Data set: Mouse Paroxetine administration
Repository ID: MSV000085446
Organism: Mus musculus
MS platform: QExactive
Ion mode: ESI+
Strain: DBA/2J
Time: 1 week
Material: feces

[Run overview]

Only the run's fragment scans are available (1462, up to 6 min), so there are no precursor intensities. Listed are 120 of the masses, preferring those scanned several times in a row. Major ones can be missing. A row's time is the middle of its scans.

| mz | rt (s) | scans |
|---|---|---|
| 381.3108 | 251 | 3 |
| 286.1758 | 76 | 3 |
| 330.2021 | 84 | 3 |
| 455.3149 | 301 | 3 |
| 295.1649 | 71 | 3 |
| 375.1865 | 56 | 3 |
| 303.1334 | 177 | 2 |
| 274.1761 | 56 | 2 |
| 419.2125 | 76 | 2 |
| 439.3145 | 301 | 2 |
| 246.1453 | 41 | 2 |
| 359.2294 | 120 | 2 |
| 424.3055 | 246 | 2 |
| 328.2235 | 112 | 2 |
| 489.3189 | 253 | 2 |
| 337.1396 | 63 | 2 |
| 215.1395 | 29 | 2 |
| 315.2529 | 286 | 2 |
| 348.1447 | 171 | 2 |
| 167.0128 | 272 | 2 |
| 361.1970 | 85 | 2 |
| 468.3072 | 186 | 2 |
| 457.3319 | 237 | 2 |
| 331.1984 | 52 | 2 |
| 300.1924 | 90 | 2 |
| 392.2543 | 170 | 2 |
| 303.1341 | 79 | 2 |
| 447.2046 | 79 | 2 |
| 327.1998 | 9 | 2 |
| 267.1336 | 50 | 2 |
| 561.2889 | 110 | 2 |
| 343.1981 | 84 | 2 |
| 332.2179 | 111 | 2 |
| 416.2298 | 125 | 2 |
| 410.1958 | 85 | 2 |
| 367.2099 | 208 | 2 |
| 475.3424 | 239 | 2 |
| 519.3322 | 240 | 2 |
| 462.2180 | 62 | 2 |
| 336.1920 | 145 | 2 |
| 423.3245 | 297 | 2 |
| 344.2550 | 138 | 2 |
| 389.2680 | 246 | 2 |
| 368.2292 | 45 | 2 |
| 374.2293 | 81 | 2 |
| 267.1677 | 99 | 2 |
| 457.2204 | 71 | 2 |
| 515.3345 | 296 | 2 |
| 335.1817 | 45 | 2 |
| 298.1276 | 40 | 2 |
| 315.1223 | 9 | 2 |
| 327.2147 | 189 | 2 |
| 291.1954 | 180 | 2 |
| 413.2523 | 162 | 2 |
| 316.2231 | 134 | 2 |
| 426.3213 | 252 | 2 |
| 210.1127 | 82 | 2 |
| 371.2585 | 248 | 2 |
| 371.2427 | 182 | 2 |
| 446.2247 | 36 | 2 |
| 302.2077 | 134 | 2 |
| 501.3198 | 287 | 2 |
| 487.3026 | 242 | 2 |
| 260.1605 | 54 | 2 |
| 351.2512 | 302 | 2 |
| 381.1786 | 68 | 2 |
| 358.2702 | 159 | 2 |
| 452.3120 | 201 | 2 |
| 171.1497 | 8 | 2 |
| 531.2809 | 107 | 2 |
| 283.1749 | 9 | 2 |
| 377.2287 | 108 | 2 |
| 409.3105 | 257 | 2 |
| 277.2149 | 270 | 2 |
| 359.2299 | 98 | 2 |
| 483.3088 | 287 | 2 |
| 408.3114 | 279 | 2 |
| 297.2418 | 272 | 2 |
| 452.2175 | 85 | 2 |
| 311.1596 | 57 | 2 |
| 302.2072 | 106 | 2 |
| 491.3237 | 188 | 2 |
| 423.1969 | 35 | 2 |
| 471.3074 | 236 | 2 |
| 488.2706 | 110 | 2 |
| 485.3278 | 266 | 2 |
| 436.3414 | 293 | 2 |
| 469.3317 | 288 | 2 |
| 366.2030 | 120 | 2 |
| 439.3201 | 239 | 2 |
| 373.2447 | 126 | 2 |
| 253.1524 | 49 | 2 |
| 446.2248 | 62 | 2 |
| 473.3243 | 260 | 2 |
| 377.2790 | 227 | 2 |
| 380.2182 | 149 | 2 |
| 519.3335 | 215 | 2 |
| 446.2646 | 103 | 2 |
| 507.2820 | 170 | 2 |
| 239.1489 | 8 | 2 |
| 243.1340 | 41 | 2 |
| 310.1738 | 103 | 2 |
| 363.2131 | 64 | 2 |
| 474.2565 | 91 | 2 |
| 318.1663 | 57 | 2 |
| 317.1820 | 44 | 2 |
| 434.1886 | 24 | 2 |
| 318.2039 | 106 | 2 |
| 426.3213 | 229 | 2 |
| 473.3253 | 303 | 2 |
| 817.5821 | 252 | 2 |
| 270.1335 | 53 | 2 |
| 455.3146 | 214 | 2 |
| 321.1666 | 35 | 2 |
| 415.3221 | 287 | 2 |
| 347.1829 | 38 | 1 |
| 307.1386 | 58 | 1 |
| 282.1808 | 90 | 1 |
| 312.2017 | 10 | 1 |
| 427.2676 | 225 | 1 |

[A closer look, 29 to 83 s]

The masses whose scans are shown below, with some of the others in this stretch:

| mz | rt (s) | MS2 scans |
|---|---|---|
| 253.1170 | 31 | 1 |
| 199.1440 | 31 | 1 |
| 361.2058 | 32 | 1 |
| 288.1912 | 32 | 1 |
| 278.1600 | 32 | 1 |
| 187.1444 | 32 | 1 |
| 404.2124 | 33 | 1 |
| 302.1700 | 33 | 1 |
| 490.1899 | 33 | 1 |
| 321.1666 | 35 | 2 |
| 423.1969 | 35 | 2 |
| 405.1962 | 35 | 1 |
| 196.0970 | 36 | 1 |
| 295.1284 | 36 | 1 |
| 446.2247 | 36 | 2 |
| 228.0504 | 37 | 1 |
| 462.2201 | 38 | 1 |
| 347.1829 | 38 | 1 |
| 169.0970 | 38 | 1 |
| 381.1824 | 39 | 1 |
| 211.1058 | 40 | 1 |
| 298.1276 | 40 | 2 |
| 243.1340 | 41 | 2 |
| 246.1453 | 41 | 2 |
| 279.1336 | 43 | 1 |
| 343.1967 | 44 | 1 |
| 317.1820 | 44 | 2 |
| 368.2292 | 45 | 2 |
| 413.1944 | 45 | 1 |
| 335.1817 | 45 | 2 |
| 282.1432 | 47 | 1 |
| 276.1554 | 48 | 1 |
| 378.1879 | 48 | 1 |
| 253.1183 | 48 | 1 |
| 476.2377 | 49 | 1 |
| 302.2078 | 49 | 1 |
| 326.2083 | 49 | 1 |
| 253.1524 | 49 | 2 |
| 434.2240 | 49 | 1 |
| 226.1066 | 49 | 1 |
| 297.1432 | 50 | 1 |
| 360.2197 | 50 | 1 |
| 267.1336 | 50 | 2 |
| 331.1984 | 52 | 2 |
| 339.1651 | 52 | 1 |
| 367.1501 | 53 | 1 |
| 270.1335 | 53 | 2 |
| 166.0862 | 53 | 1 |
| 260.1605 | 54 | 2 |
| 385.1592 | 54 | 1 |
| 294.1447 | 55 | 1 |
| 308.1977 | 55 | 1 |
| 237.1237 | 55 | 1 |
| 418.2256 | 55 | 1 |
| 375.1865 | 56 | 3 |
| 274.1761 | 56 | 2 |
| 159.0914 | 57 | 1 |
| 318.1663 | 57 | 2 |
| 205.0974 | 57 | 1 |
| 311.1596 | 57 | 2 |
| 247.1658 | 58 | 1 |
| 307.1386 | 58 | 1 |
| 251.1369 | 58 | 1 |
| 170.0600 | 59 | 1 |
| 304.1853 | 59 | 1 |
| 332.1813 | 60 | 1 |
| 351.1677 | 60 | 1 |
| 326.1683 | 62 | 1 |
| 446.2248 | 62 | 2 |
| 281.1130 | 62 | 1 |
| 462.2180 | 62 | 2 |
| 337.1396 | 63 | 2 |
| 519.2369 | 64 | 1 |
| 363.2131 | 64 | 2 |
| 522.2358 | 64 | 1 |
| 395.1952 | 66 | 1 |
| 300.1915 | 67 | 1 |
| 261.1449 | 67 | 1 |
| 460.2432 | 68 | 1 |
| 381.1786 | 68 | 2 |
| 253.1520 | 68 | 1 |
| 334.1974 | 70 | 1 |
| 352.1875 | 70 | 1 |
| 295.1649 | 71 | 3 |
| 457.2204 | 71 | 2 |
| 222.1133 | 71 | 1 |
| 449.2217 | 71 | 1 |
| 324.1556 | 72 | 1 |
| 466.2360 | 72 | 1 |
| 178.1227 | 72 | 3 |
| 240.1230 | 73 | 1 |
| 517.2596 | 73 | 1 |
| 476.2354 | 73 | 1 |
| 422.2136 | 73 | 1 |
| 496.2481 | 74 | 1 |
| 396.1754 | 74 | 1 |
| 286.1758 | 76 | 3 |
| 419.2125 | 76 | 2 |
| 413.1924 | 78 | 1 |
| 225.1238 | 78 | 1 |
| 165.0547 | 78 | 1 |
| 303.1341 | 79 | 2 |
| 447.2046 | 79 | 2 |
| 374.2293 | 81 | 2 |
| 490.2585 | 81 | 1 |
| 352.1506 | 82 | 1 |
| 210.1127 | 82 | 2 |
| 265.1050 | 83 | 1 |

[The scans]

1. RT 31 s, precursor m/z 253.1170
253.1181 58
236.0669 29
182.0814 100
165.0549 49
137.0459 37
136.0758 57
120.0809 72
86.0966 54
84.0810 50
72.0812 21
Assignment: Tentatively H-Phe-Ser-OH, NC(Cc1ccccc1)C(=O)NC(CO)C(=O)O or a related isomer (C12H16N2O4, [M+H]+). Likely class: Carboxylic acids and derivatives.
Candidates for C12H16N2O4 [M+H]+, with the chance of each: H-Phe-Ser-OH, NC(Cc1ccccc1)C(=O)NC(CO)C(=O)O, p=40% | CC(N)C(=O)NC(Cc1ccc(O)cc1)C(=O)O, p=7% | something else, p=53%
Peak formulas, by exact mass: m/z 72.0812 C4H10N+ (C8H7NO4 lost) | m/z 84.0810 C5H10N+ (C7H7NO4 lost) | m/z 86.0966 C5H12N+ (C7H5NO4 lost) | m/z 136.0758 C8H10NO+ (C4H7NO3 lost) | m/z 165.0549 C9H9O3+ (C3H8N2O lost) | m/z 182.0814 C9H12NO3+ (C3H5NO lost) | m/z 253.1181 C12H17N2O4+ precursor

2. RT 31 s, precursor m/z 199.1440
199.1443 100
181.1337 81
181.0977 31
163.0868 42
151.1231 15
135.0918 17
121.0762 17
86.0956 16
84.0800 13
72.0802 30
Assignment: Ion C10H19N2O2+, likely [M+H]+ of C10H18N2O2; structure open. This scan alone may not settle the call.
Peak formulas, by exact mass: m/z 72.0802 C4H10N+ (C6H9NO2 lost) | m/z 84.0800 C5H10N+ (C5H9NO2 lost) | m/z 86.0956 C5H12N+ (C5H7NO2 lost) | m/z 121.0762 C7H9N2+ | m/z 135.0918 C8H11N2+ | m/z 151.1231 C9H15N2+ (CH4O2 lost) | m/z 181.1337 C10H17N2O+ (H2O lost) | m/z 199.1443 C10H19N2O2+ precursor

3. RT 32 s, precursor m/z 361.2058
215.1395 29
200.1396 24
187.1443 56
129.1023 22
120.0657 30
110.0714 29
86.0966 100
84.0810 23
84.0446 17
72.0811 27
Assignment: Tentatively Leu-Gln-Thr, CC(C)CC(N)C(=O)NC(CCC(N)=O)C(=O)NC(C(=O)O)C(C)O or a related isomer (C15H28N4O6, [M+H]+).
Candidates for C15H28N4O6 [M+H]+, with the chance of each: Leu-Gln-Thr, CC(C)CC(N)C(=O)NC(CCC(N)=O)C(=O)NC(C(=O)O)C(C)O, p=33% | Leu-Thr-Gln, CC(C)CC(N)C(=O)NC(C(=O)NC(CCC(N)=O)C(=O)O)C(C)O, p=5% | Ile-Gln-Thr, CCC(C)C(N)C(=O)NC(CCC(N)=O)C(=O)NC(C(=O)O)C(C)O, p=5% | something else, p=57%
Peak formulas, by exact mass: m/z 72.0811 C4H10N+ | m/z 84.0446 C4H6NO+ | m/z 84.0810 C5H10N+ | m/z 86.0966 C5H12N+ | m/z 110.0714 C5H8N3+ | m/z 129.1023 C6H13N2O+ | m/z 187.1443 C9H19N2O2+ (C6H10N2O4 lost) | m/z 200.1396 C9H18N3O2+ (C6H11NO4 lost) | m/z 215.1395 C10H19N2O3+ (C5H10N2O3 lost)

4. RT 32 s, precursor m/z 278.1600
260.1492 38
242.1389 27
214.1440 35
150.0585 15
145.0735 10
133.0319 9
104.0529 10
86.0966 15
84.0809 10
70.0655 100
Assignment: Tentative composition C12H24NO6+.
Peak formulas, by exact mass: m/z 70.0655 C4H8N+ | m/z 84.0809 C5H10N+ (C7H14O6 lost) | m/z 86.0966 C5H12N+ (C7H12O6 lost) | m/z 214.1440 C11H20NO3+ (CH2O2 + H2O lost) | m/z 242.1389 C12H20NO4+ (2 H2O lost) | m/z 260.1492 C12H22NO5+ (H2O lost)

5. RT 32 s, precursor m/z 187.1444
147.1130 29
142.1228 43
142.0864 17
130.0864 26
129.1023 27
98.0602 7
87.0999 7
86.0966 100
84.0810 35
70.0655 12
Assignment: Tentative composition C9H19N2O2+. Possibly formed in the source.
Peak formulas, by exact mass: m/z 70.0655 C4H8N+ (C5H11NO2 lost) | m/z 84.0810 C5H10N+ (C4H9NO2 lost) | m/z 86.0966 C5H12N+ (C4H7NO2 lost) | m/z 98.0602 C5H8NO+ (C4H11NO lost) | m/z 129.1023 C6H13N2O+ (C3H6O lost) | m/z 130.0864 C6H12NO2+ (C3H7N lost) | m/z 142.0864 C7H12NO2+ (C2H7N lost) | m/z 142.1228 C8H16NO+ (CH3NO lost) | m/z 147.1130 C6H15N2O2+ (C3H4 lost)

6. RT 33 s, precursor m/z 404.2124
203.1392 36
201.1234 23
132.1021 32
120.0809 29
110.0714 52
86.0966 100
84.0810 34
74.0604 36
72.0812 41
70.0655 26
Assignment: By mass alone: 86.0966 C5H12N+, 84.0810 C5H10N+, 74.0604 C3H8NO+, 72.0812 C4H10N+, 70.0655 C4H8N+. Commonly read as 86.0966 (leucine or isoleucine immonium), 84.0810 (lysine or pipecolate immonium), 70.0655 (proline immonium), though other structures fit.

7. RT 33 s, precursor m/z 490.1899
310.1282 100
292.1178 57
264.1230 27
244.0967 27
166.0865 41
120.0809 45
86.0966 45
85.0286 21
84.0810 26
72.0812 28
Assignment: Ion C21H32NO12+, likely [M+H]+ of C21H31NO12; structure open.
Candidates for C21H31NO12 [M+H]+, with the chance of each: O=C(O)C(Cc1ccccc1)NCC1(O)OCC(O)C(OC2OC(CO)C(O)C(O)C2O)C1O, p=19% | O=C(O)C(Cc1ccccc1)NCC1(O)OC(CO)C(OC2OC(CO)C(O)C(O)C2O)C1O (in silico), p=5% | something else, p=76%
Peak formulas, by exact mass: m/z 72.0812 C4H10N+ | m/z 84.0810 C5H10N+ | m/z 85.0286 C4H5O2+ | m/z 86.0966 C5H12N+ | m/z 166.0865 C9H12NO2+ | m/z 244.0967 C14H14NO3+ | m/z 264.1230 C14H18NO4+ | m/z 292.1178 C15H18NO5+ (C6H14O7 lost) | m/z 310.1282 C15H20NO6+ (C6H12O6 lost)

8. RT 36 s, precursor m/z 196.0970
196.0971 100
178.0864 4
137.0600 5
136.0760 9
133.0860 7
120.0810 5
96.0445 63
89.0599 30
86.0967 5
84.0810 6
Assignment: Composition C10H14NO3+; not identified further.
Peak formulas, by exact mass: m/z 84.0810 C5H10N+ (C5H4O3 lost) | m/z 89.0599 C4H9O2+ (C6H5NO lost) | m/z 96.0445 C5H6NO+ (C5H8O2 lost) | m/z 136.0760 C8H10NO+ (C2H4O2 lost) | m/z 137.0600 C8H9O2+ (C2H5NO lost) | m/z 178.0864 C10H12NO2+ (H2O lost) | m/z 196.0971 C10H14NO3+ precursor

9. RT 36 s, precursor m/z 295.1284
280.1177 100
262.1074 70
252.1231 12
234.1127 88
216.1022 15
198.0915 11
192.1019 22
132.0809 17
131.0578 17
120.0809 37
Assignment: Composition C14H19N2O5+; not identified further. Likely class: Carboxylic acids and derivatives.
Peak formulas, by exact mass: m/z 132.0809 C9H10N+ (C5H9NO5 lost) | m/z 192.1019 C11H14NO2+ (C3H5NO3 lost) | m/z 198.0915 C13H12NO+ | m/z 216.1022 C13H14NO2+ (CH5NO3 lost) | m/z 234.1127 C13H16NO3+ (CH3NO2 lost) | m/z 252.1231 C13H18NO4+ (HNCO lost)

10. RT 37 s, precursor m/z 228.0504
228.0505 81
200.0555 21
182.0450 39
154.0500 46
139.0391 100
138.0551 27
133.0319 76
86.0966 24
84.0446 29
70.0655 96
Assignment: Composition C9H10NO6+; not identified further.
Peak formulas, by exact mass: m/z 84.0446 C4H6NO+ (C5H4O5 lost) | m/z 138.0551 C7H8NO2+ (C2H2O4 lost) | m/z 139.0391 C7H7O3+ (C2H3NO3 lost) | m/z 154.0500 C7H8NO3+ (C2H2O3 lost) | m/z 182.0450 C8H8NO4+ (CH2O2 lost) | m/z 200.0555 C8H10NO5+ (CO lost) | m/z 228.0505 C9H10NO6+ precursor

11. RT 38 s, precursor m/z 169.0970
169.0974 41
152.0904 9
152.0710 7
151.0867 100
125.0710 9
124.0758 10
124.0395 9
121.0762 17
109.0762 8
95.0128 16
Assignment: Ion C8H13N2O2+, likely [M+H]+ of C8H12N2O2; structure open. Likely class: Diazines.
Candidates for C8H12N2O2 [M+H]+, with the chance of each: 2-[5-(2-hydroxyethyl)pyrazin-2-yl]ethanol, OCCc1cnc(CCO)cn1, p=5% | Cc1cncc(CC(O)CO)n1 (in silico), p=4% | Cc1cnc(CC(O)CO)cn1 (in silico), p=4% | something else, p=87%
Peak formulas, by exact mass: m/z 95.0128 C5H3O2+ (C3H10N2 lost) | m/z 109.0762 C6H9N2+ (C2H4O2 lost) | m/z 121.0762 C7H9N2+ (CH4O2 lost) | m/z 124.0395 C6H6NO2+ (C2H7N lost) | m/z 124.0758 C7H10NO+ (CH3NO lost) | m/z 125.0710 C6H9N2O+ (C2H4O lost) | m/z 151.0867 C8H11N2O+ (H2O lost) | m/z 152.0710 C8H10NO2+ (NH3 lost) | m/z 169.0974 C8H13N2O2+ precursor

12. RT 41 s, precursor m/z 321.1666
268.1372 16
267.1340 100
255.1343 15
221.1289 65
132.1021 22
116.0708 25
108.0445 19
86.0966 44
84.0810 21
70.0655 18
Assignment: Ion C13H25N2O7+, likely [M+H]+ of C13H24N2O7; structure open.
Peak formulas, by exact mass: m/z 70.0655 C4H8N+ | m/z 84.0810 C5H10N+ | m/z 86.0966 C5H12N+ | m/z 108.0445 C6H6NO+ | m/z 116.0708 C5H10NO2+ | m/z 132.1021 C6H14NO2+ (C7H11NO5 lost) | m/z 221.1289 C12H17N2O2+ | m/z 255.1343 C12H19N2O4+ | m/z 267.1340 C13H19N2O4+ (3 H2O lost)

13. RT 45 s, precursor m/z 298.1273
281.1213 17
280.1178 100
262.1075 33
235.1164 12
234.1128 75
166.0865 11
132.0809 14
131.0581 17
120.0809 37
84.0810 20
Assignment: Ion C14H20NO6+, likely [M+H]+ of C14H19NO6; structure open.
Candidates for C14H19NO6 [M+H]+, with the chance of each: O=C(O)C(Cc1ccccc1)NCC1(O)OCC(O)C1O, p=24% | O=C(O)C(Cc1ccccc1)NCC(=O)C(O)C(O)CO, p=19% | something else, p=57%
Peak formulas, by exact mass: m/z 84.0810 C5H10N+ | m/z 132.0809 C9H10N+ (C5H10O6 lost) | m/z 166.0865 C9H12NO2+ (C5H8O4 lost) | m/z 234.1128 C13H16NO3+ (CH2O2 + H2O lost) | m/z 262.1075 C14H16NO4+ (2 H2O lost) | m/z 280.1178 C14H18NO5+ (H2O lost)

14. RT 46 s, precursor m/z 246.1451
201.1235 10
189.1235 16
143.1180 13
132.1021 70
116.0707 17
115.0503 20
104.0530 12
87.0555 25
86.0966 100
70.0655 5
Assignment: Ion C10H20N3O4+, likely [M+H]+ of C10H19N3O4; structure open.
Candidates for C10H19N3O4 [M+H]+, with the chance of each: Gly-Gly-Ile, CCC(C)C(NC(=O)CNC(=O)CN)C(=O)O, p=11% | Gly-Gly-Leu, CC(C)CC(NC(=O)CNC(=O)CN)C(=O)O, p=7% | something else, p=82%
Peak formulas, by exact mass: m/z 70.0655 C4H8N+ (C6H12N2O4 lost) | m/z 86.0966 C5H12N+ (C5H8N2O4 lost) | m/z 87.0555 C3H7N2O+ (C7H13NO3 lost) | m/z 115.0503 C4H7N2O2+ (C6H13NO2 lost) | m/z 116.0707 C5H10NO2+ (C5H10N2O2 lost) | m/z 132.1021 C6H14NO2+ (C4H6N2O2 lost) | m/z 143.1180 C7H15N2O+ (C3H5NO3 lost) | m/z 189.1235 C8H17N2O3+ (C2H3NO lost) | m/z 201.1235 C9H17N2O3+ (CH3NO lost)

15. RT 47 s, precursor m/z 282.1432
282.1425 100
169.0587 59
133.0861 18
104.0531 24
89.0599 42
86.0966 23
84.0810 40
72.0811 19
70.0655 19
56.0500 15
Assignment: Ion C11H21N3NaO4+, likely [M+Na]+ of C11H21N3O4; structure open.
Peak formulas, by exact mass: m/z 56.0500 C3H6N+ | m/z 70.0655 C4H8N+ | m/z 72.0811 C4H10N+ | m/z 84.0810 C5H10N+ (C6H11N2NaO4 lost) | m/z 86.0966 C5H12N+ (C6H9N2NaO4 lost) | m/z 89.0599 C4H9O2+ (C7H12N3NaO2 lost) | m/z 133.0861 C6H13O3+ (C5H8N3NaO lost) | m/z 169.0587 C5H10N2NaO3+ (C6H11NO lost) | m/z 282.1425 C11H21N3NaO4+ precursor

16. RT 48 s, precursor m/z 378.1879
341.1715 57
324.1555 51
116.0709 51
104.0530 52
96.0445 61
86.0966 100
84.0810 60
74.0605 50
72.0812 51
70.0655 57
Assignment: Neutral losses: 3 H2O to 324.1555. By mass alone: 116.0709 C5H10NO2+, 86.0966 C5H12N+, 84.0810 C5H10N+, 74.0605 C3H8NO+, 72.0812 C4H10N+, 70.0655 C4H8N+. Commonly read as 86.0966 (leucine or isoleucine immonium), 84.0810 (lysine or pipecolate immonium), 70.0655 (proline immonium), though other structures fit.

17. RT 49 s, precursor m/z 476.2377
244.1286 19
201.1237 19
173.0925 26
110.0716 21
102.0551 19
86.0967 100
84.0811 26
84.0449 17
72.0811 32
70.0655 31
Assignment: By mass alone: 102.0551 C4H8NO2+, 86.0967 C5H12N+, 84.0811 C5H10N+, 84.0449 C4H6NO+, 72.0811 C4H10N+, 70.0655 C4H8N+. Commonly read as 86.0967 (leucine or isoleucine immonium), 84.0811 (lysine or pipecolate immonium), 84.0449 (glutamate or glutamine fragment), though other structures fit.

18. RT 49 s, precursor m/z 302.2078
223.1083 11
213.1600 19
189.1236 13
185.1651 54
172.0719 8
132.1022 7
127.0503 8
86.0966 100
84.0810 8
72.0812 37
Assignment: Tentative composition C14H28N3O4+.
Candidates for C14H27N3O4 [M+H]+, with the chance of each: Leu-Val-Ala, CC(C)CC(N)C(=O)NC(C(=O)NC(C)C(=O)O)C(C)C, p=9% | Leu-Ala-Val, CC(C)CC(N)C(=O)NC(C)C(=O)NC(C(=O)O)C(C)C, p=8% | Ile-Val-Ala, CCC(C)C(N)C(=O)NC(C(=O)NC(C)C(=O)O)C(C)C, p=6% | Val-Leu-Ala, CC(C)CC(NC(=O)C(N)C(C)C)C(=O)NC(C)C(=O)O, p=6% | Val-Ile-Ala, CCC(C)C(NC(=O)C(N)C(C)C)C(=O)NC(C)C(=O)O, p=6% | something else, p=65%
Peak formulas, by exact mass: m/z 72.0812 C4H10N+ | m/z 84.0810 C5H10N+ | m/z 86.0966 C5H12N+ | m/z 127.0503 C5H7N2O2+ (C9H21NO2 lost) | m/z 132.1022 C6H14NO2+ (C8H14N2O2 lost) | m/z 172.0719 C6H10N3O3+ (C8H18O lost) | m/z 185.1651 C10H21N2O+ (C4H7NO3 lost) | m/z 189.1236 C8H17N2O3+ (C6H11NO lost) | m/z 213.1600 C11H21N2O2+ (C3H7NO2 lost)

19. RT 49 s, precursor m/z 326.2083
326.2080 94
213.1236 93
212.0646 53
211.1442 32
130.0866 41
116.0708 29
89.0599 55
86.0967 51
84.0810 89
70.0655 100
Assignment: Ion C16H28N3O4+, likely [M+H]+ of C16H27N3O4; structure open.
Candidates for C16H27N3O4 [M+H]+, with the chance of each: Ile-Pro-Pro, CCC(C)C(N)C(=O)N1CCCC1C(=O)N1CCCC1C(=O)O, p=15% | Leu-Pro-Pro, CC(C)CC(N)C(=O)N1CCCC1C(=O)N1CCCC1C(=O)O, p=14% | something else, p=71%
Peak formulas, by exact mass: m/z 70.0655 C4H8N+ | m/z 84.0810 C5H10N+ | m/z 86.0967 C5H12N+ | m/z 116.0708 C5H10NO2+ | m/z 130.0866 C6H12NO2+ (C10H16N2O2 lost) | m/z 211.1442 C11H19N2O2+ (C5H9NO2 lost) | m/z 213.1236 C10H17N2O3+ (C6H11NO lost) | m/z 326.2080 C16H28N3O4+ precursor

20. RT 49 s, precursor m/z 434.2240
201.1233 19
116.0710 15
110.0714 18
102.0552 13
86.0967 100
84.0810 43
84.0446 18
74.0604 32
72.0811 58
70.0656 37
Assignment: By mass alone: 116.0710 C5H10NO2+, 102.0552 C4H8NO2+, 86.0967 C5H12N+, 84.0810 C5H10N+, 84.0446 C4H6NO+, 74.0604 C3H8NO+, 72.0811 C4H10N+, 70.0656 C4H8N+. Commonly read as 86.0967 (leucine or isoleucine immonium), 84.0810 (lysine or pipecolate immonium), 84.0446 (glutamate or glutamine fragment), though other structures fit.

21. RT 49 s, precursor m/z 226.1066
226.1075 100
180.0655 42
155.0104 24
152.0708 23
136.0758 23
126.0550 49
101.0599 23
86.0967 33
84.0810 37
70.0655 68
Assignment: Ion C11H16NO4+, likely [M+H]+ of C11H15NO4; structure open. This scan alone may not settle the call.
Peak formulas, by exact mass: m/z 70.0655 C4H8N+ (C7H8O4 lost) | m/z 84.0810 C5H10N+ (C6H6O4 lost) | m/z 86.0967 C5H12N+ (C6H4O4 lost) | m/z 101.0599 C5H9O2+ (C6H7NO2 lost) | m/z 126.0550 C6H8NO2+ (C5H8O2 lost) | m/z 136.0758 C8H10NO+ (C3H6O3 lost) | m/z 152.0708 C8H10NO2+ (C3H6O2 lost) | m/z 180.0655 C9H10NO3+ (C2H6O lost) | m/z 226.1075 C11H16NO4+ precursor

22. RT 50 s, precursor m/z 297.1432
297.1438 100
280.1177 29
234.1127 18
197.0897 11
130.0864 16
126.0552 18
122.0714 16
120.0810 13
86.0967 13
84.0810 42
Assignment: Tentative composition C14H21N2O5+.
Peak formulas, by exact mass: m/z 84.0810 C5H10N+ | m/z 86.0967 C5H12N+ | m/z 126.0552 C6H8NO2+ (C8H13NO3 lost) | m/z 130.0864 C6H12NO2+ (C8H9NO3 lost) | m/z 234.1127 C13H16NO3+ (CH5NO2 lost) | m/z 280.1177 C14H18NO5+ (NH3 lost) | m/z 297.1438 C14H21N2O5+ precursor

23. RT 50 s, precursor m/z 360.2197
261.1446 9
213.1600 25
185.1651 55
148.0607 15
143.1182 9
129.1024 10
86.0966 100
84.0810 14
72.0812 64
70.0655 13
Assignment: By mass alone: 86.0966 C5H12N+, 84.0810 C5H10N+, 72.0812 C4H10N+, 70.0655 C4H8N+. Commonly read as 86.0966 (leucine or isoleucine immonium), though other structures fit.

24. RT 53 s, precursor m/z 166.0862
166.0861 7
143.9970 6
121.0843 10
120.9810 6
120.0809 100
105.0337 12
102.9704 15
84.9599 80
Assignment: Composition C9H12NO2+; not identified further. Possibly formed in the source.
Peak formulas, by exact mass: m/z 105.0337 C7H5O+ (C2H7NO lost) | m/z 166.0861 C9H12NO2+ precursor

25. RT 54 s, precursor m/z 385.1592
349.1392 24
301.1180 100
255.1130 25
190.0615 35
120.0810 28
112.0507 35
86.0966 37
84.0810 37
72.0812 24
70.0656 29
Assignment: Ion C17H25N2O8+, likely [M+H]+ of C17H24N2O8; structure open.
Candidates for C17H24N2O8 [M+H]+, with the chance of each: O=C(CNCC(=O)C(O)C(O)C(O)CO)NC(Cc1ccccc1)C(=O)O (in silico), p=9% | O=C(CNCC1(O)OC(CO)C(O)C1O)NC(Cc1ccccc1)C(=O)O (in silico), p=6% | something else, p=85%
Peak formulas, by exact mass: m/z 70.0656 C4H8N+ | m/z 72.0812 C4H10N+ | m/z 84.0810 C5H10N+ | m/z 86.0966 C5H12N+ | m/z 190.0615 C11H10O3+• | m/z 255.1130 C15H15N2O2+ | m/z 301.1180 C16H17N2O4+ | m/z 349.1392 C17H21N2O6+ (2 H2O lost)

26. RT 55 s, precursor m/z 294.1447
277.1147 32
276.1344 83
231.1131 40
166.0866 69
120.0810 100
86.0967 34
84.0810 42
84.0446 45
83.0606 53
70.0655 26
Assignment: Composition C14H20N3O4+; not identified further. Likely class: Carboxylic acids and derivatives.
Peak formulas, by exact mass: m/z 70.0655 C4H8N+ | m/z 83.0606 C4H7N2+ | m/z 84.0446 C4H6NO+ | m/z 84.0810 C5H10N+ | m/z 86.0967 C5H12N+ | m/z 166.0866 C9H12NO2+ (C5H8N2O2 lost) | m/z 231.1131 C13H15N2O2+ (CH5NO2 lost) | m/z 276.1344 C14H18N3O3+ (H2O lost)

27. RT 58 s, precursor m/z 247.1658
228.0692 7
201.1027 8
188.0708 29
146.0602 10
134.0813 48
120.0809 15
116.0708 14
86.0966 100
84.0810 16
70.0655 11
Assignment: Ion C11H23N2O4+, likely [M+H]+ of C11H22N2O4; structure open. Likely class: Carboxylic acids and derivatives.
Peak formulas, by exact mass: m/z 70.0655 C4H8N+ (C7H15NO4 lost) | m/z 84.0810 C5H10N+ (C6H13NO4 lost) | m/z 86.0966 C5H12N+ (C6H11NO4 lost) | m/z 116.0708 C5H10NO2+ (C6H13NO2 lost) | m/z 134.0813 C5H12NO3+ (C6H11NO lost)

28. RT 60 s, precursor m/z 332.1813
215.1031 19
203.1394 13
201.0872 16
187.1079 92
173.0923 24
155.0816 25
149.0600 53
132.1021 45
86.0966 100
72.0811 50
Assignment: Ion C14H26N3O6+, likely [M+H]+ of C14H25N3O6; structure open.
Peak formulas, by exact mass: m/z 72.0811 C4H10N+ | m/z 86.0966 C5H12N+ | m/z 132.1021 C6H14NO2+ | m/z 149.0600 C9H9O2+ | m/z 155.0816 C7H11N2O2+ (C7H15NO4 lost) | m/z 173.0923 C7H13N2O3+ (C7H13NO3 lost) | m/z 187.1079 C8H15N2O3+ (C6H11NO3 lost) | m/z 201.0872 C8H13N2O4+ (C6H13NO2 lost) | m/z 203.1394 C9H19N2O3+ (C5H7NO3 lost) | m/z 215.1031 C9H15N2O4+ (C5H11NO2 lost)

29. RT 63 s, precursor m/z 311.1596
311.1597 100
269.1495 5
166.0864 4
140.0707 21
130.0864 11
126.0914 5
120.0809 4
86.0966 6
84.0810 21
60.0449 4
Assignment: Ion C15H23N2O5+, likely [M+H]+ of C15H22N2O5; structure open.
Candidates for C15H22N2O5 [M+H]+, with the chance of each: COc1cn(CCCCC(NC(C)=O)C(=O)O)c(C)cc1=O (in silico), p=7% | CCc1c(O)c(=O)ccn1CCCCC(NC(C)=O)C(=O)O (in silico), p=3% | something else, p=90%
Peak formulas, by exact mass: m/z 60.0449 C2H6NO+ | m/z 84.0810 C5H10N+ | m/z 86.0966 C5H12N+ | m/z 126.0914 C7H12NO+ (C8H11NO4 lost) | m/z 130.0864 C6H12NO2+ (C9H11NO3 lost) | m/z 140.0707 C7H10NO2+ (C8H13NO3 lost) | m/z 166.0864 C9H12NO2+ (C6H11NO3 lost) | m/z 269.1495 C13H21N2O4+ (C2H2O lost) | m/z 311.1597 C15H23N2O5+ precursor

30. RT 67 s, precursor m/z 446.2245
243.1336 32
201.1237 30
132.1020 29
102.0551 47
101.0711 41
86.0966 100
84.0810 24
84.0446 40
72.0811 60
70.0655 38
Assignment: Composition C18H32N5O8+; not identified further. Another ion of the same compound would help confirm this.
Peak formulas, by exact mass: m/z 70.0655 C4H8N+ | m/z 72.0811 C4H10N+ | m/z 84.0446 C4H6NO+ | m/z 84.0810 C5H10N+ | m/z 86.0966 C5H12N+ | m/z 101.0711 C4H9N2O+ | m/z 102.0551 C4H8NO2+ | m/z 132.1020 C6H14NO2+ | m/z 201.1237 C9H17N2O3+ | m/z 243.1336 C11H19N2O4+

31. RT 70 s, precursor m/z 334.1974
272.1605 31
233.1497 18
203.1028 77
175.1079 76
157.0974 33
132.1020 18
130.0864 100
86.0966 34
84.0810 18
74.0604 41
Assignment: Tentatively Thr-Thr-Leu, CC(C)CC(NC(=O)C(NC(=O)C(N)C(C)O)C(C)O)C(=O)O or a related isomer (C14H27N3O6, [M+H]+).
Candidates for C14H27N3O6 [M+H]+, with the chance of each: Thr-Thr-Leu, CC(C)CC(NC(=O)C(NC(=O)C(N)C(C)O)C(C)O)C(=O)O, p=15% | Thr-Thr-Ile, CCC(C)C(NC(=O)C(NC(=O)C(N)C(C)O)C(C)O)C(=O)O, p=11% | something else, p=74%
Peak formulas, by exact mass: m/z 74.0604 C3H8NO+ | m/z 84.0810 C5H10N+ | m/z 86.0966 C5H12N+ | m/z 130.0864 C6H12NO2+ | m/z 132.1020 C6H14NO2+ | m/z 157.0974 C7H13N2O2+ (C7H15NO4 lost) | m/z 175.1079 C7H15N2O3+ (C7H13NO3 lost) | m/z 203.1028 C8H15N2O4+ (C6H13NO2 lost) | m/z 233.1497 C10H21N2O4+ (C4H7NO2 lost) | m/z 272.1605 C12H22N3O4+ (C2H6O2 lost)

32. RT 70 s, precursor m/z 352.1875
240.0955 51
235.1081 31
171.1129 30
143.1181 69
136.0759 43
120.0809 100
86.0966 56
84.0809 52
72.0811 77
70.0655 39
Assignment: Ion C17H26N3O5+, likely [M+H]+ of C17H25N3O5; structure open.
Peak formulas, by exact mass: m/z 70.0655 C4H8N+ | m/z 72.0811 C4H10N+ | m/z 84.0809 C5H10N+ | m/z 86.0966 C5H12N+ | m/z 136.0759 C8H10NO+ | m/z 143.1181 C7H15N2O+ | m/z 171.1129 C8H15N2O2+ (C9H11NO3 lost) | m/z 235.1081 C12H15N2O3+ (C5H11NO2 lost)

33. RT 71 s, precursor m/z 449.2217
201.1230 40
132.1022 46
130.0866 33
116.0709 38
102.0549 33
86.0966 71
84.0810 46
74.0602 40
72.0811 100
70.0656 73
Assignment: Ranked ion formulas (unconfirmed): C22H33N4O4S+, score 0.09. By mass alone: 130.0866 C6H12NO2+, 116.0709 C5H10NO2+, 102.0549 C4H8NO2+, 86.0966 C5H12N+, 84.0810 C5H10N+, 74.0602 C3H8NO+, 72.0811 C4H10N+, 70.0656 C4H8N+. Commonly read as 86.0966 (leucine or isoleucine immonium), 84.0810 (lysine or pipecolate immonium), 70.0656 (proline immonium), though other structures fit.

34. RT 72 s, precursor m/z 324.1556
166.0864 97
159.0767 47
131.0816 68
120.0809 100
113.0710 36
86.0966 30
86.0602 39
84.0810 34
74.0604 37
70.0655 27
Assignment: Composition C15H22N3O5+; not identified further. Likely class: Carboxylic acids and derivatives.
Peak formulas, by exact mass: m/z 70.0655 C4H8N+ | m/z 74.0604 C3H8NO+ | m/z 84.0810 C5H10N+ | m/z 86.0602 C4H8NO+ | m/z 86.0966 C5H12N+ | m/z 113.0710 C5H9N2O+ | m/z 131.0816 C5H11N2O2+ (C10H11NO3 lost) | m/z 159.0767 C6H11N2O3+ (C9H11NO2 lost) | m/z 166.0864 C9H12NO2+ (C6H10N2O3 lost)

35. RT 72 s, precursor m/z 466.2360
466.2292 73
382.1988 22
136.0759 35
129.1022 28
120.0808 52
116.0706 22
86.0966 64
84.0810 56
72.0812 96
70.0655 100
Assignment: By mass alone: 116.0706 C5H10NO2+, 86.0966 C5H12N+, 84.0810 C5H10N+, 72.0812 C4H10N+, 70.0655 C4H8N+. Commonly read as 86.0966 (leucine or isoleucine immonium), 84.0810 (lysine or pipecolate immonium), 70.0655 (proline immonium), though other structures fit.

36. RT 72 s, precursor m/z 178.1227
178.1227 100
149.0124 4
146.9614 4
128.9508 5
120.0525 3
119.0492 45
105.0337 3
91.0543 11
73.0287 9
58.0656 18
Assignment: Tentatively trimethyl(phenacyl)azanium, C[N+](C)(C)CC(=O)c1ccccc1 or a related isomer (C11H16NO, [M]+).
Candidates for C11H16NO [M]+, with the chance of each: trimethyl(phenacyl)azanium, C[N+](C)(C)CC(=O)c1ccccc1, p=34% | something else, p=66%
Peak formulas, by exact mass: m/z 58.0656 C3H8N+ (C8H8O lost) | m/z 91.0543 C7H7+ (C4H9NO lost) | m/z 105.0337 C7H5O+ (C4H11N lost) | m/z 119.0492 C8H7O+ (C3H9N lost) | m/z 178.1227 C11H16NO+ precursor

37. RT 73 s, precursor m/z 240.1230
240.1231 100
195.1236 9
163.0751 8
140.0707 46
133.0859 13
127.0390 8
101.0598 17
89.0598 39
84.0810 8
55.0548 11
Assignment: Composition C12H18NO4+; not identified further.
Peak formulas, by exact mass: m/z 55.0548 C4H7+ (C8H11NO4 lost) | m/z 84.0810 C5H10N+ (C7H8O4 lost) | m/z 89.0598 C4H9O2+ (C8H9NO2 lost) | m/z 101.0598 C5H9O2+ (C7H9NO2 lost) | m/z 127.0390 C6H7O3+ (C6H11NO lost) | m/z 133.0859 C6H13O3+ (C6H5NO lost) | m/z 140.0707 C7H10NO2+ (C5H8O2 lost) | m/z 163.0751 C10H11O2+ (C2H7NO2 lost) | m/z 240.1231 C12H18NO4+ precursor

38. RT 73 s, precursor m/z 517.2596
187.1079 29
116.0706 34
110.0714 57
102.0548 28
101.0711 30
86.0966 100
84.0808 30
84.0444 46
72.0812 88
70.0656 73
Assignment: By mass alone: 116.0706 C5H10NO2+, 102.0548 C4H8NO2+, 101.0711 C4H9N2O+, 86.0966 C5H12N+, 84.0808 C5H10N+, 84.0444 C4H6NO+, 72.0812 C4H10N+, 70.0656 C4H8N+. Commonly read as 86.0966 (leucine or isoleucine immonium), 84.0808 (lysine or pipecolate immonium), 84.0444 (glutamate or glutamine fragment), though other structures fit.

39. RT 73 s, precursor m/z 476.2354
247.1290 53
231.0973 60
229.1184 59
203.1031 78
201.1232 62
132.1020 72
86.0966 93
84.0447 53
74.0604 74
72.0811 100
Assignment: Tentative composition C19H34N5O9+.
Peak formulas, by exact mass: m/z 72.0811 C4H10N+ | m/z 74.0604 C3H8NO+ | m/z 84.0447 C4H6NO+ | m/z 86.0966 C5H12N+ | m/z 132.1020 C6H14NO2+ | m/z 201.1232 C9H17N2O3+ | m/z 203.1031 C8H15N2O4+ | m/z 229.1184 C10H17N2O4+ | m/z 231.0973 C9H15N2O5+ | m/z 247.1290 C10H19N2O5+

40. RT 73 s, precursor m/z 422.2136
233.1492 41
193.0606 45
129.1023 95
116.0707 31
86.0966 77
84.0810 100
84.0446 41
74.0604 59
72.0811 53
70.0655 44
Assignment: Tentative composition C17H32N3O9+. Another ion of the same compound would help confirm this.
Peak formulas, by exact mass: m/z 70.0655 C4H8N+ | m/z 72.0811 C4H10N+ | m/z 74.0604 C3H8NO+ | m/z 84.0446 C4H6NO+ | m/z 84.0810 C5H10N+ | m/z 86.0966 C5H12N+ | m/z 116.0707 C5H10NO2+ | m/z 129.1023 C6H13N2O+ | m/z 193.0606 C9H9N2O3+ | m/z 233.1492 C10H21N2O4+ (C7H11NO5 lost)

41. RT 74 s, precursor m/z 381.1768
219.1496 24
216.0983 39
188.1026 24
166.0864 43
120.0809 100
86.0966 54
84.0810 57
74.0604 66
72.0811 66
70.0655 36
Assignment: Tentatively Asn-Thr-Phe, CC(O)C(NC(=O)C(N)CC(N)=O)C(=O)NC(Cc1ccccc1)C(=O)O or a related isomer (C17H24N4O6, [M+H]+). This scan alone may not settle the call.
Peak formulas, by exact mass: m/z 70.0655 C4H8N+ | m/z 72.0811 C4H10N+ | m/z 74.0604 C3H8NO+ | m/z 84.0810 C5H10N+ | m/z 86.0966 C5H12N+ | m/z 166.0864 C9H12NO2+ | m/z 188.1026 C7H14N3O3+ (C10H11NO3 lost) | m/z 216.0983 C8H14N3O4+ (C9H11NO2 lost) | m/z 219.1496 C13H19N2O+ (C4H6N2O5 lost)

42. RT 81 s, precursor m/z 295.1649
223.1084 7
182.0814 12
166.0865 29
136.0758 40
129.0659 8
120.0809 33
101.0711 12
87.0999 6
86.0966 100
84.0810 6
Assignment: [M+H]+ of C15H22N2O4; probably H-Tyr-Leu-OH, CC(C)CC(NC(=O)C(N)Cc1ccc(O)cc1)C(=O)O or a near isomer.
Peak formulas, by exact mass: m/z 84.0810 C5H10N+ | m/z 86.0966 C5H12N+ | m/z 101.0711 C4H9N2O+ (C11H14O3 lost) | m/z 129.0659 C5H9N2O2+ (C10H14O2 lost) | m/z 136.0758 C8H10NO+ (C7H13NO3 lost) | m/z 166.0865 C9H12NO2+ (C6H11NO2 lost) | m/z 182.0814 C9H12NO3+ (C6H11NO lost) | m/z 223.1084 C11H15N2O3+ (C4H8O lost)

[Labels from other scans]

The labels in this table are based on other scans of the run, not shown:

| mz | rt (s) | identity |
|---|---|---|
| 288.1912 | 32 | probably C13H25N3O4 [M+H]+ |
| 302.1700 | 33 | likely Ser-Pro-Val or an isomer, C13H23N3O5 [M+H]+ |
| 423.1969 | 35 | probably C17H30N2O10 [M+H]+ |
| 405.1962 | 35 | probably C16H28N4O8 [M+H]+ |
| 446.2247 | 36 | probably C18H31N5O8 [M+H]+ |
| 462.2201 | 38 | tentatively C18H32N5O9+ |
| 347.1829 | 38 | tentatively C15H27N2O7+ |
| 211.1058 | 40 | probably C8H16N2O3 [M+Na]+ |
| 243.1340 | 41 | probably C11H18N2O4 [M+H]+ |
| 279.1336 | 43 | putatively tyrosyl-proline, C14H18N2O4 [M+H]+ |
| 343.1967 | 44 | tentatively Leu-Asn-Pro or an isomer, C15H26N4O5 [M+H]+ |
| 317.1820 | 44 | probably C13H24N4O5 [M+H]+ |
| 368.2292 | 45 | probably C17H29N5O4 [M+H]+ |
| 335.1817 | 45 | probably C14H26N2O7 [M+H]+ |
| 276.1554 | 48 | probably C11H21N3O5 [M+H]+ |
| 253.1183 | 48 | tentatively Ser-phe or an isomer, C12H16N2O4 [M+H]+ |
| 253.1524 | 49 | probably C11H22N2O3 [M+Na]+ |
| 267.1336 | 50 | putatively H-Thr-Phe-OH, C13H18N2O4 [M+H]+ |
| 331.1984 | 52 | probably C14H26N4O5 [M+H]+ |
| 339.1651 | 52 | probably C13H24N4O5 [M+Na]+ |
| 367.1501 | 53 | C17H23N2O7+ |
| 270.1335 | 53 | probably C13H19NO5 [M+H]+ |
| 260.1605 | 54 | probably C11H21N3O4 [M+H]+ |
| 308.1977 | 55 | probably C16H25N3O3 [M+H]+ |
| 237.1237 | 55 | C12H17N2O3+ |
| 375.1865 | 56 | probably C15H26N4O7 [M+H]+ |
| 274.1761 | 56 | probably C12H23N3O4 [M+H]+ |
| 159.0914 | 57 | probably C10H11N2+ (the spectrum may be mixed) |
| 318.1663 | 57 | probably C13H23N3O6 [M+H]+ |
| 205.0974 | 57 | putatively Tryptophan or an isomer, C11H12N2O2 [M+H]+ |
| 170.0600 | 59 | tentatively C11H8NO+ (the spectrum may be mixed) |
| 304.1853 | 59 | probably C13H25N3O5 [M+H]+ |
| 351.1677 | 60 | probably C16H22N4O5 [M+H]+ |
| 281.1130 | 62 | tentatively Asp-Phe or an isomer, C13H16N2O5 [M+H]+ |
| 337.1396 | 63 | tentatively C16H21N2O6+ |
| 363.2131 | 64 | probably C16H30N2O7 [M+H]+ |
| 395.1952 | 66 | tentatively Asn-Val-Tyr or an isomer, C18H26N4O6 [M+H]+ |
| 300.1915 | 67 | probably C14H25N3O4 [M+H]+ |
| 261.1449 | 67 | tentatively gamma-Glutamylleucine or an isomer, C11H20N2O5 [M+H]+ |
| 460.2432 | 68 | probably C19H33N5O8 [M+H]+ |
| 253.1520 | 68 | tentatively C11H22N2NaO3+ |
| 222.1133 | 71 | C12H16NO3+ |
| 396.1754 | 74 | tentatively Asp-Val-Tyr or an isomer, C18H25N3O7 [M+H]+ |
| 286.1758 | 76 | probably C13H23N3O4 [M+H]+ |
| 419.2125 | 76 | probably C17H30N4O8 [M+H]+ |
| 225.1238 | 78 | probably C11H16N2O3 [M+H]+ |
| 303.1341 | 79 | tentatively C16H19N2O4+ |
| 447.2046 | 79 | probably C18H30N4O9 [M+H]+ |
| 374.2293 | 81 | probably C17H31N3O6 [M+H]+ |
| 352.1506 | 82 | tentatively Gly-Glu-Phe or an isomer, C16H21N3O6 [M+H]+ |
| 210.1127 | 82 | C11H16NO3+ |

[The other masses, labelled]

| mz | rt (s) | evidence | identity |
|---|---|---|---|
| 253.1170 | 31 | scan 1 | tentatively H-Phe-Ser-OH or an isomer, C12H16N2O4 [M+H]+ |
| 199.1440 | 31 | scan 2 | probably C10H18N2O2 [M+H]+ |
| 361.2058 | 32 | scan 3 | tentatively Leu-Gln-Thr or an isomer, C15H28N4O6 [M+H]+ |
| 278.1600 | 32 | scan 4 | tentatively C12H24NO6+ |
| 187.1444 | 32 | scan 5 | tentatively C9H19N2O2+ |
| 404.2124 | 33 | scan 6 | unknown |
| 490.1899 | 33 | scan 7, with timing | probably C21H31NO12 [M+H]+, though it may just be [M+2Na-H]+ of the molecule that gives 446.2247 (C18H31N5O8) |
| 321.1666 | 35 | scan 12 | probably C13H24N2O7 [M+H]+ |
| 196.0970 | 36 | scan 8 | C10H14NO3+ |
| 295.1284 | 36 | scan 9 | C14H19N2O5+ |
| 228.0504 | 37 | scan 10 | C9H10NO6+ |
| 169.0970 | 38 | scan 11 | probably C8H12N2O2 [M+H]+ |
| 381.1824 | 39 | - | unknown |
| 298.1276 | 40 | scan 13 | probably C14H19NO6 [M+H]+ |
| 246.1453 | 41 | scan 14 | probably C10H19N3O4 [M+H]+ |
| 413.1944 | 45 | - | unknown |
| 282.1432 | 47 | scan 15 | probably C11H21N3O4 [M+Na]+ |
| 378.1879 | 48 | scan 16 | unknown |
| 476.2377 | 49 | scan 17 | unknown |
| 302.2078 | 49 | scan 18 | tentatively C14H28N3O4+ |
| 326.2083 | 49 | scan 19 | probably C16H27N3O4 [M+H]+ |
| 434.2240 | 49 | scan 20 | unknown |
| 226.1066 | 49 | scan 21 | probably C11H15NO4 [M+H]+ |
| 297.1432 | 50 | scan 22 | tentatively C14H21N2O5+ |
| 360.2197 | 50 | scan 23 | unknown |
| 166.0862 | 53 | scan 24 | C9H12NO2+ |
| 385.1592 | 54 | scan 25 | probably C17H24N2O8 [M+H]+ |
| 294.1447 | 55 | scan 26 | C14H20N3O4+ |
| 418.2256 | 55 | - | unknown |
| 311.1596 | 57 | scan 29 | probably C15H22N2O5 [M+H]+ |
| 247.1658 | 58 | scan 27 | probably C11H22N2O4 [M+H]+ |
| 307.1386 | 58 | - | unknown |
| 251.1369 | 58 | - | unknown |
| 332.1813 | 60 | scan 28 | probably C14H25N3O6 [M+H]+ |
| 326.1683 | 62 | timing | probably [M+Na]+ of the molecule that gives 304.1853 (C13H25N3O5) |
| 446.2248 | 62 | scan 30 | probably C18H32N5O8+ |
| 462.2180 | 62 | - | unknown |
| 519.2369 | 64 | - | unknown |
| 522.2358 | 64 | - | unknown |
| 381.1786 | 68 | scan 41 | tentatively Asn-Thr-Phe or an isomer, C17H24N4O6 [M+H]+ |
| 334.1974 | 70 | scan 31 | tentatively Thr-Thr-Leu or an isomer, C14H27N3O6 [M+H]+ |
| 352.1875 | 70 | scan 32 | probably C17H25N3O5 [M+H]+ |
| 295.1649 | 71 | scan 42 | likely H-Tyr-Leu-OH or an isomer, C15H22N2O4 [M+H]+ |
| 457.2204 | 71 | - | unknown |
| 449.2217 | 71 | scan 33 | unknown |
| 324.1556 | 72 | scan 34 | C15H22N3O5+ |
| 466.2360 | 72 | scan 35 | unknown |
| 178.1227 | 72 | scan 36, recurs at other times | tentatively trimethyl(phenacyl)azanium or an isomer, C11H16NO [M]+ (perhaps background, or a peak's tail) |
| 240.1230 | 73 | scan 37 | C12H18NO4+ |
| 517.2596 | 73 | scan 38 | unknown |
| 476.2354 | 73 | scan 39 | tentatively C19H34N5O9+ |
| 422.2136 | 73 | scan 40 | tentatively C17H32N3O9+ |
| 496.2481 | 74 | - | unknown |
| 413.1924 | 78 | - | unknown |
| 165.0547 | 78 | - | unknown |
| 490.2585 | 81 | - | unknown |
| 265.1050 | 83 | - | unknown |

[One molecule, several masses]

- At 59 s, 2 masses probably come from one molecule, C13H25N3O5: 304.1853 [M+H]+ and 326.1683 [M+Na]+.